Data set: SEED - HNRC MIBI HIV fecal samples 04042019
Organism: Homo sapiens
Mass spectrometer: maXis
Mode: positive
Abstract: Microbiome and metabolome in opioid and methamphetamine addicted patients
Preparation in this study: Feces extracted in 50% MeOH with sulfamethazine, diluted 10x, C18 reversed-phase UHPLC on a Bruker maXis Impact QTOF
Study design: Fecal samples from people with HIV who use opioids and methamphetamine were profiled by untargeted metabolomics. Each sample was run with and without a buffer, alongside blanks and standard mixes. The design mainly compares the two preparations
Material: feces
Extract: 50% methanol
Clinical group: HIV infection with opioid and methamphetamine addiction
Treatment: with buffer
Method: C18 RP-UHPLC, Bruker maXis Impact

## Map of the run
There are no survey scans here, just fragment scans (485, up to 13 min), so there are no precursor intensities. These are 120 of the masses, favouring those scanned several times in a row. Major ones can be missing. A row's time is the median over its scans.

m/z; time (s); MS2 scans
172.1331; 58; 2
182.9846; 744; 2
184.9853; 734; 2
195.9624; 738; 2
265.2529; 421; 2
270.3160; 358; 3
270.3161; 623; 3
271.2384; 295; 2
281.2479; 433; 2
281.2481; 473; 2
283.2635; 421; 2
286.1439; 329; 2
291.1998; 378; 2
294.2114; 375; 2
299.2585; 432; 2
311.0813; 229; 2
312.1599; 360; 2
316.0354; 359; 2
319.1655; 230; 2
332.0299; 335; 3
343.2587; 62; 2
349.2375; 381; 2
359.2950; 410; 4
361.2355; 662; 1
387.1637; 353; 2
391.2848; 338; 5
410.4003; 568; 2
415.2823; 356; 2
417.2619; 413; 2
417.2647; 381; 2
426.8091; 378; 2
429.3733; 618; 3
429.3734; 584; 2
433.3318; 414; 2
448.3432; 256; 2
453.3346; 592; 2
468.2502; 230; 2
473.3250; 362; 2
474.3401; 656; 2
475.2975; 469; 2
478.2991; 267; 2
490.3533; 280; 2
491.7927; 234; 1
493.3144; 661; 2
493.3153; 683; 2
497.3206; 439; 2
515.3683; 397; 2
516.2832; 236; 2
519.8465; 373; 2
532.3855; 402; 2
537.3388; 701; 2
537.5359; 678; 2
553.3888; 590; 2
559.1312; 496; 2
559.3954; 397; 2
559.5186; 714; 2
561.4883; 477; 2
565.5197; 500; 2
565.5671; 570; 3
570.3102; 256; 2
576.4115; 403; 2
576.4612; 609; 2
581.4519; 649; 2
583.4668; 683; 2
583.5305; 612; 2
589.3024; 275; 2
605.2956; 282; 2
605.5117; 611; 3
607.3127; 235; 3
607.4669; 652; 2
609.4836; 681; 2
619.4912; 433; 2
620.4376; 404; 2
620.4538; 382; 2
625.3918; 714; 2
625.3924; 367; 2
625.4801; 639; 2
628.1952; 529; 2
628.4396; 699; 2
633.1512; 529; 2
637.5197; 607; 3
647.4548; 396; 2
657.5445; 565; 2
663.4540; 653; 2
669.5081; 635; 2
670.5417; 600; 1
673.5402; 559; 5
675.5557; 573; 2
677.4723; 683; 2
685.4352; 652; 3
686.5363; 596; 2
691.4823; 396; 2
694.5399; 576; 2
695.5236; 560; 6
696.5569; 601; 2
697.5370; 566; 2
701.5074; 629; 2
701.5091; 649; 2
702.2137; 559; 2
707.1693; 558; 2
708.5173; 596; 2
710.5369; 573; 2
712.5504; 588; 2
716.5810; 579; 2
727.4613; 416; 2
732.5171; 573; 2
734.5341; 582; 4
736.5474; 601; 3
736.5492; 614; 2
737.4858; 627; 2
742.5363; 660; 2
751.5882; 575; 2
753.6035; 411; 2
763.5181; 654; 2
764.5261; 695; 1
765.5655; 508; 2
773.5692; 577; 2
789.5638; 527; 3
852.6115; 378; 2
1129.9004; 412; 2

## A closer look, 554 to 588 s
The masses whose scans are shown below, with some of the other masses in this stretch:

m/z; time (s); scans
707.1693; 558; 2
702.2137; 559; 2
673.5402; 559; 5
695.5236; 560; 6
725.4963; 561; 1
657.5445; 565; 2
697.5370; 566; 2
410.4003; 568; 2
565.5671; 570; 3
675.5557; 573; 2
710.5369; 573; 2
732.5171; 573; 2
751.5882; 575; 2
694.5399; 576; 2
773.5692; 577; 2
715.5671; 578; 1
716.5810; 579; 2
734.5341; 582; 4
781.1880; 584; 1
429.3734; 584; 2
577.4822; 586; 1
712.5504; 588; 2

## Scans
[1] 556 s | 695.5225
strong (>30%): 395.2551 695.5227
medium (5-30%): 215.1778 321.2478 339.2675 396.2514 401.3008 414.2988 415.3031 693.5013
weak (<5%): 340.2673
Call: Best ion formula, uncertain: C42H72NaO6+. This scan alone may not settle the call. (p = 0.82).
Fragment ions:
- 695.5227: C42H72NaO6+ precursor
- 401.3008: C24H42NaO3+
- 396.2514: C22H36O6+•
- 395.2551: C24H36NaO3+
- 339.2675: C24H35O+

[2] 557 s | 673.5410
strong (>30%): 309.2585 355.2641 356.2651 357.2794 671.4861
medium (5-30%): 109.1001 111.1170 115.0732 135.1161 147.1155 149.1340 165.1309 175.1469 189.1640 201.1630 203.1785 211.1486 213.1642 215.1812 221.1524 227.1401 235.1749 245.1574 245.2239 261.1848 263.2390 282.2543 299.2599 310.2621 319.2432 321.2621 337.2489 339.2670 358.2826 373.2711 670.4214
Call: The ion is C42H73O6+. This scan alone may not settle the call. (p = 0.92).
Fragment ions:
- 357.2794: C24H37O2+
- 355.2641: C24H35O2+
- 339.2670: C24H35O+
- 321.2621: C17H37O5+
- 309.2585: C23H33+
- 261.1848: C17H25O2+
- 213.1642: C16H21+
- 211.1486: C16H19+
- 203.1785: C15H23+
- 201.1630: C15H21+
- 189.1640: C14H21+
- 135.1161: C10H15+
- 111.1170: C8H15+

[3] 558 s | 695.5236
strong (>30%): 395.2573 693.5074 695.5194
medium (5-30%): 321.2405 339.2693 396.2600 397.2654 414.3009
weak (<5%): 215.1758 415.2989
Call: Best ion formula, uncertain: C42H72NaO6+.

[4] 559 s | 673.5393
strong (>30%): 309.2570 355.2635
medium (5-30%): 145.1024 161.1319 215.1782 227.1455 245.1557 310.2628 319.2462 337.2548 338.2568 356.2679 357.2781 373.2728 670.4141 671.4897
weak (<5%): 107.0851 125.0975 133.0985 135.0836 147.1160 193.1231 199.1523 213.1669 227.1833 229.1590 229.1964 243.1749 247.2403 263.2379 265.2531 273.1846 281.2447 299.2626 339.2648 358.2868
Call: The ion is C42H73O6+. This scan alone may not settle the call. (p = 0.92).
Fragment ions:
- 373.2728: C24H37O3+
- 357.2781: C24H37O2+
- 355.2635: C24H35O2+
- 309.2570: C23H33+
- 161.1319: C12H17+

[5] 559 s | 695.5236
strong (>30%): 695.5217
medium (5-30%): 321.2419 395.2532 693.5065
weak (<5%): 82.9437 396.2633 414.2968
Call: Best ion formula, uncertain: C42H72NaO6+.

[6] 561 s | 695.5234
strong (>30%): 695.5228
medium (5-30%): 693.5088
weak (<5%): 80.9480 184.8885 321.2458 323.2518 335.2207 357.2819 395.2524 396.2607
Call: Best ion formula, uncertain: C42H72NaO6+. This scan alone may not settle the call.

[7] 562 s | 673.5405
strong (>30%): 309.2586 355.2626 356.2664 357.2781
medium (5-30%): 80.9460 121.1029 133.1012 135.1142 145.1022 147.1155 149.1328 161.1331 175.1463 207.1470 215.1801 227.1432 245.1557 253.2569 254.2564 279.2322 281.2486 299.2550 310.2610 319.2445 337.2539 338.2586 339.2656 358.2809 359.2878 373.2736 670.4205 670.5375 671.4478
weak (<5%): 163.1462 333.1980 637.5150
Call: Likely CCCCCCCCC=CCCCCCCCC(=O)OC1CCC2(C)C(C1)CC(O)C1C2CC(O)C2(C)C(C(C)CCC(=O)O)CCC12 or a close isomer (C42H72O6, [M+H]+). (p = 0.78). Likely class: Steroids and steroid derivatives.
Possible structures for C42H72O6 [M+H]+ (probability):
- CCCCCCCCC=CCCCCCCCC(=O)OC1CCC2(C)C(C1)CC(O)C1C2CC(O)C2(C)C(C(C)CCC(=O)O)CCC12: 8%
- CCCCCCC(O)CC=CCCCCCCCC(=O)OC1CCC2(C)C(CCC3C2CC(O)C2(C)C(C(C)CCC(=O)O)CCC32)C1 (in silico): 3%
- other: 89%
Fragment ions:
- 373.2736: C24H37O3+
- 357.2781: C24H37O2+
- 355.2626: C24H35O2+
- 309.2586: C23H33+
- 279.2322: C18H31O2+
- 227.1432: C16H19O+
- 215.1801: C16H23+
- 161.1331: C12H17+
- 149.1328: C11H17+
- 133.1012: C10H13+

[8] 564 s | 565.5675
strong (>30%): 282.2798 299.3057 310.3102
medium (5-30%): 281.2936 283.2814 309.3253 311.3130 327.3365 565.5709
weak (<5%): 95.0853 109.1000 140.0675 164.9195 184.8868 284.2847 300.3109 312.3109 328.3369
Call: Likely N-[2-(hexadecanoylamino)ethyl]octadecanamide, CCCCCCCCCCCCCCCCCC(=O)NCCNC(=O)CCCCCCCCCCCCCCC or a close isomer (C36H72N2O2, [M+H]+). (p = 0.73). Likely class: Fatty Acyls.
Fragment ions:
- 565.5709: C36H73N2O2+ precursor
- 327.3365: C20H43N2O+
- 310.3102: C20H40NO+
- 309.3253: C20H41N2+
- 299.3057: C18H39N2O+
- 282.2798: C18H36NO+

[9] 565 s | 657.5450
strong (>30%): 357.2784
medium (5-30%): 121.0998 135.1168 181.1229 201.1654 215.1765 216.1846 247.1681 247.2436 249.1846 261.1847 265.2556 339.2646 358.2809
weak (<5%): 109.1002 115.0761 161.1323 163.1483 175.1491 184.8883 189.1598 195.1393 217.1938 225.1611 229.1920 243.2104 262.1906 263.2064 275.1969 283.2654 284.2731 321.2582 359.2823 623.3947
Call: Likely formula C42H72O5 ([M+H]+, ion C42H73O5+). (p = 0.80). Likely class: Steroids and steroid derivatives. This scan alone may not settle the call.
Possible structures for C42H72O5 [M+H]+ (probability):
- CCCCCCCCC=CCCCCCCCC(=O)OC1CCC2(C)C(CCC3C2CC(O)C2(C)C(C(C)CCC(=O)O)CCC32)C1: 23%
- CCCCCCCCC=CCCCCCCCC(=O)OC1CCC2(C)C(C1)CC(O)C1C2CCC2(C)C(C(C)CCC(=O)O)CCC12 (in silico): 6%
- CCCCCCCCC=CCCCCCCCC(=O)OC1CC2CC(O)CCC2(C)C2CCC3(C)C(C(C)CCC(=O)O)CCC3C12: 3%
- other: 68%
Fragment ions:
- 357.2784: C24H37O2+
- 261.1847: C17H25O2+
- 249.1846: C16H25O2+
- 247.1681: C16H23O2+
- 243.2104: C18H27+
- 181.1229: C11H17O2+
- 163.1483: C12H19+
- 135.1168: C10H15+
- 109.1002: C8H13+

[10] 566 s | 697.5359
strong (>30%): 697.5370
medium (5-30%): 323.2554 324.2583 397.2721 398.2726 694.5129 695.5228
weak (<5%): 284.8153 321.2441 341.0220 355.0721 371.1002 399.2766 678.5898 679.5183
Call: Likely formula C42H74O6 ([M+Na]+, ion C42H74NaO6+). (p = 0.79). Likely class: Steroids and steroid derivatives.
Possible structures for C42H74O6 [M+Na]+ (probability):
- CCCCCCC(O)CCCCCCCCCCC(=O)OC1CCC2(C)C(CCC3C2CC(O)C2(C)C(C(C)CCC(=O)O)CCC32)C1 (in silico): 14%
- CCCCCCC(O)CCCCCCCCCCC(=O)OC1CCC2(C)C(C1)CC(O)C1C2CCC2(C)C(C(C)CCC(=O)O)CCC12 (in silico): 4%
- other: 82%
Fragment ions:
- 697.5370: C42H74NaO6+ precursor
- 397.2721: C24H38NaO3+
- 323.2554: C18H36NaO3+

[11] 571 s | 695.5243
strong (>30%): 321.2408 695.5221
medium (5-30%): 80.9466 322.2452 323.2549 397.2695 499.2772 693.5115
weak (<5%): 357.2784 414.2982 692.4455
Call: Appears at about the same time as scan 7, and together they fit one molecule, C42H72O6, as [M+H]+ there and [M+Na]+ here. The ion is then C42H72NaO6+.
Fragment ions:
- 695.5221: C42H72NaO6+ precursor
- 397.2695: C24H38NaO3+
- 357.2784: C24H37O2+
- 323.2549: C18H36NaO3+
- 321.2408: C18H34NaO3+

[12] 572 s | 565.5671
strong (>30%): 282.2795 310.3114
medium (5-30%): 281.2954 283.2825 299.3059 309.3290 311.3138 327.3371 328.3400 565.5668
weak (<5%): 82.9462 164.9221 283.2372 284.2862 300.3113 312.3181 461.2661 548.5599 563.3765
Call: Likely N-[2-(hexadecanoylamino)ethyl]octadecanamide, CCCCCCCCCCCCCCCCCC(=O)NCCNC(=O)CCCCCCCCCCCCCCC or a close isomer (C36H72N2O2, [M+H]+). (p = 0.73). Likely class: Fatty Acyls.
Fragment ions:
- 565.5668: C36H73N2O2+ precursor
- 327.3371: C20H43N2O+
- 310.3114: C20H40NO+
- 299.3059: C18H39N2O+
- 282.2795: C18H36NO+
- 281.2954: C18H37N2+

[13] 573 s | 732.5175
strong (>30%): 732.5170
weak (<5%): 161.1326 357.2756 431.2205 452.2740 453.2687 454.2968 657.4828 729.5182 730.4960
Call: The ion is C44H71NNaO6+. This ion alone may not settle the call.

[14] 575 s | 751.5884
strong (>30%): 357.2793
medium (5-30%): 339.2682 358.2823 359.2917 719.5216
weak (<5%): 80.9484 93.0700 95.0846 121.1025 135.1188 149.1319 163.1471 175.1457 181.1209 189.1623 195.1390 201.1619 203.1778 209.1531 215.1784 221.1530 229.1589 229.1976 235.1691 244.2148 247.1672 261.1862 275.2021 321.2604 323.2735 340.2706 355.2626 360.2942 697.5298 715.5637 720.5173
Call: Best ion formula, uncertain: C48H79O6+. The call may need more than this one scan. (p = 0.59).
Possible structures for C48H78O6 [M+H]+ (probability):
- CC(CCC(=O)O)C1CCC2C3CCC4CC(OC(=O)CCC(C)C5CCC6C7CC(O)C8CC(O)CCC8(C)C7CCC56C)CCC4(C)C3CCC12C: 7%
- CC(CCC(=O)OC1CCC2(C)C(CCC3C2CC(O)C2(C)C(C(C)CCC(=O)O)CCC32)C1)C1CCC2C3CCC4CC(O)CCC4(C)C3CCC12C: 5%
- CC(CCC(=O)O)C1CCC2C3CCC4CC(OC(=O)CCC(C)C5CCC6C7CCC8CC(O)CCC8(C)C7CC(O)C56C)CCC4(C)C3CCC12C: 4%
- CC(CCC(=O)OC1CCC2(C)C(C1)CC(O)C1C2CCC2(C)C(C(C)CCC(=O)O)CCC12)C1CCC2C3CCC4CC(O)CCC4(C)C3CCC12C (in silico): 3%
- CC(CCC(=O)O)C1CCC2C3CCC4CC(OC(=O)CCC(C)C5CCC6C7C(O)CC8CC(O)CCC8(C)C7CCC56C)CCC4(C)C3CCC12C: 3%
- other: 78%
Fragment ions:
- 357.2793: C24H37O2+
- 339.2682: C24H35O+
- 221.1530: C14H21O2+

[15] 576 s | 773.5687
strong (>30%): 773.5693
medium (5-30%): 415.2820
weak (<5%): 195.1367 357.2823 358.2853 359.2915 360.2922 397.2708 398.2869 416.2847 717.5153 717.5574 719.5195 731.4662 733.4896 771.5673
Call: Tentatively CC(CCC(=O)O)C1CCC2C3CCC4CC(OC(=O)CCC(C)C5CCC6C7CCC8CC(O)CCC8(C)C7CC(O)C56C)CCC4(C)C3CCC12C or a related isomer (C48H78O6, [M+Na]+). This ion alone may not settle the call. (p = 0.50).
Fragment ions:
- 719.5195: C44H72NaO6+
- 415.2820: C24H40NaO4+
- 397.2708: C24H38NaO3+

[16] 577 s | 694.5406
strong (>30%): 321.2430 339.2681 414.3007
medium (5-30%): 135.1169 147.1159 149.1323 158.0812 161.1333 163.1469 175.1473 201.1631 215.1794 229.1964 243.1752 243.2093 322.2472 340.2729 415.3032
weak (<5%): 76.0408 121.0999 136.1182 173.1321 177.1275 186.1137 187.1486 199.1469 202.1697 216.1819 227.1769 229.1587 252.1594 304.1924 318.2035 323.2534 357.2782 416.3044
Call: Tentatively CCCCCC=CCC=CCCCCCCCC(=O)OC1CCC2(C)C(CCC3C2CC(O)C2(C)C(C(C)CCC(=O)NCC(=O)O)CCC32)C1 or a related isomer (C44H73NO6, [M+H-H2O]+). (p = 0.56).
Fragment ions:
- 414.3007: C26H40NO3+
- 357.2782: C24H37O2+
- 339.2681: C24H35O+
- 321.2430: C20H33O3+
- 243.1752: C17H23O+
- 215.1794: C16H23+
- 201.1631: C15H21+
- 187.1486: C14H19+
- 175.1473: C13H19+
- 173.1321: C13H17+
- 161.1333: C12H17+
- 158.0812: C7H12NO3+
- 149.1323: C11H17+
- 147.1159: C11H15+
- 135.1169: C10H15+

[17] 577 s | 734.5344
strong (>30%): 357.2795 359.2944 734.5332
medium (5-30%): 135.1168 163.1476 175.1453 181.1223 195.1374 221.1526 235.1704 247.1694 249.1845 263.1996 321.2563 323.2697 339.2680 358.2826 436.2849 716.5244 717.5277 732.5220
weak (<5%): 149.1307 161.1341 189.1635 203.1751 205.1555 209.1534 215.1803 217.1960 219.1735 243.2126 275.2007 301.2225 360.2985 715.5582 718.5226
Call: Tentatively CCCCCC=CCC=CCCCCCCCC(=O)OC1CCC2(C)C(CCC3C2CC(O)C2(C)C(C(C)CCC(=O)NCC(=O)O)CCC32)C1 or a related isomer (C44H73NO6, [M+Na]+). (p = 0.50). Likely class: Steroids and steroid derivatives. This scan alone may not settle the call.
Fragment ions:
- 734.5332: C44H73NNaO6+ precursor
- 716.5244: C44H71NNaO5+
- 436.2849: C28H38NO3+
- 359.2944: C24H39O2+
- 357.2795: C24H37O2+
- 339.2680: C24H35O+
- 275.2007: C18H27O2+
- 263.1996: C17H27O2+
- 249.1845: C16H25O2+
- 247.1694: C16H23O2+
- 221.1526: C14H21O2+
- 215.1803: C16H23+
- 209.1534: C13H21O2+
- 195.1374: C12H19O2+
- 189.1635: C14H21+
- 181.1223: C11H17O2+
- 163.1476: C12H19+
- 135.1168: C10H15+

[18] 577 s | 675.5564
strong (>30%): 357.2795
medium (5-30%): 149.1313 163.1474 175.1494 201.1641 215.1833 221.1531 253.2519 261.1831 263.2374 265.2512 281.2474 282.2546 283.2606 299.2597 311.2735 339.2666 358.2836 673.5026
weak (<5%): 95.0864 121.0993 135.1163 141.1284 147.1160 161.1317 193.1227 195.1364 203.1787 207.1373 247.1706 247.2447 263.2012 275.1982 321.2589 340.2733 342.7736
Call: Likely formula C42H74O6 ([M+H]+, ion C42H75O6+). This scan alone may not settle the call. (p = 0.83).
Possible structures for C42H74O6 [M+H]+ (probability):
- CCCCCCC(O)CCCCCCCCCCC(=O)OC1CCC2(C)C(CCC3C2CC(O)C2(C)C(C(C)CCC(=O)O)CCC32)C1 (in silico): 7%
- CCCCCCC(O)CCCCCCCCCCC(=O)OC1CCC2(C)C(C1)CC(O)C1C2CCC2(C)C(C(C)CCC(=O)O)CCC12 (in silico): 5%
- other: 88%
Fragment ions:
- 357.2795: C24H37O2+
- 311.2735: C23H35+
- 281.2474: C18H33O2+
- 263.2374: C18H31O+
- 253.2519: C17H33O+
- 221.1531: C14H21O2+
- 201.1641: C15H21+
- 193.1227: C12H17O2+
- 163.1474: C12H19+
- 147.1160: C11H15+
- 95.0864: C7H11+

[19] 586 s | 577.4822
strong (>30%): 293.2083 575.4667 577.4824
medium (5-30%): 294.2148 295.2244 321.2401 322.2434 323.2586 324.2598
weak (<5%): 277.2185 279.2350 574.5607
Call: Best ion formula, uncertain: C34H66NaO5+. (p = 0.73).
Fragment ions:
- 577.4824: C34H66NaO5+ precursor
- 323.2586: C20H35O3+
- 321.2401: C18H34NaO3+
- 295.2244: C16H32NaO3+
- 293.2083: C16H30NaO3+

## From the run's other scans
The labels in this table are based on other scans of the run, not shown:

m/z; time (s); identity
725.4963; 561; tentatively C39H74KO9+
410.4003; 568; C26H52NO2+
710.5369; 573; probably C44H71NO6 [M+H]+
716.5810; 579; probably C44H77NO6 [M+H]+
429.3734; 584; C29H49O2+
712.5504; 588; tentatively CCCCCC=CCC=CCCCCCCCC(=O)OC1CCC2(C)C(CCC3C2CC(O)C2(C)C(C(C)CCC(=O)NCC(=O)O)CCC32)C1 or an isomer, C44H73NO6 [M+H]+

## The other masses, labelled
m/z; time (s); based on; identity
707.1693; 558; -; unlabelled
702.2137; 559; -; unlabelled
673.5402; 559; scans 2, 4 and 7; likely CCCCCCCCC=CCCCCCCCC(=O)OC1CCC2(C)C(C1)CC(O)C1C2CC(O)C2(C)C(C(C)CCC(=O)O)CCC12 or an isomer, C42H72O6 [M+H]+
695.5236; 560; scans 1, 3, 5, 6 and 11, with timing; probably [M+Na]+ of the molecule that gives 673.5402 (C42H72O6)
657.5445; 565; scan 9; probably C42H72O5 [M+H]+
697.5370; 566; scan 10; probably C42H74O6 [M+Na]+
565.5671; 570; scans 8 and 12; likely N-[2-(hexadecanoylamino)ethyl]octadecanamide or an isomer, C36H72N2O2 [M+H]+, usually a lab contaminant
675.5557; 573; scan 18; probably C42H74O6 [M+H]+
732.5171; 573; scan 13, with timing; probably [M+Na]+ of the molecule that gives 710.5369 (C44H71NO6)
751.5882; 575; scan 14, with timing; probably [M+H]+ of the molecule that gives 773.5692 (C48H78O6)
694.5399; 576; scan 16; tentatively CCCCCC=CCC=CCCCCCCCC(=O)OC1CCC2(C)C(CCC3C2CC(O)C2(C)C(C(C)CCC(=O)NCC(=O)O)CCC32)C1 or an isomer, C44H73NO6 [M+H-H2O]+
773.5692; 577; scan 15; tentatively CC(CCC(=O)O)C1CCC2C3CCC4CC(OC(=O)CCC(C)C5CCC6C7CCC8CC(O)CCC8(C)C7CC(O)C56C)CCC4(C)C3CCC12C or an isomer, C48H78O6 [M+Na]+
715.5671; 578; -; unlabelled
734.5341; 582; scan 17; tentatively CCCCCC=CCC=CCCCCCCCC(=O)OC1CCC2(C)C(CCC3C2CC(O)C2(C)C(C(C)CCC(=O)NCC(=O)O)CCC32)C1 or an isomer, C44H73NO6 [M+Na]+
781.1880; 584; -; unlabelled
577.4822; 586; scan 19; tentatively C34H66NaO5+

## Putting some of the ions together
- At 559 s, 2 masses probably come from one molecule, likely CCCCCCCCC=CCCCCCCCC(=O)OC1CCC2(C)C(C1)CC(O)C1C2CC(O)C2(C)C(C(C)CCC(=O)O)CCC12 or an isomer (C42H72O6): 673.5402 [M+H]+ and 695.5236 [M+Na]+.
- At 573 s, 2 masses probably come from one molecule, C44H71NO6: 710.5369 [M+H]+ and 732.5171 [M+Na]+.
- At 577 s, 2 masses probably come from one molecule, tentatively CC(CCC(=O)O)C1CCC2C3CCC4CC(OC(=O)CCC(C)C5CCC6C7CCC8CC(O)CCC8(C)C7CC(O)C56C)CCC4(C)C3CCC12C or an isomer (C48H78O6): 773.5692 [M+Na]+ and 751.5882 [M+H]+.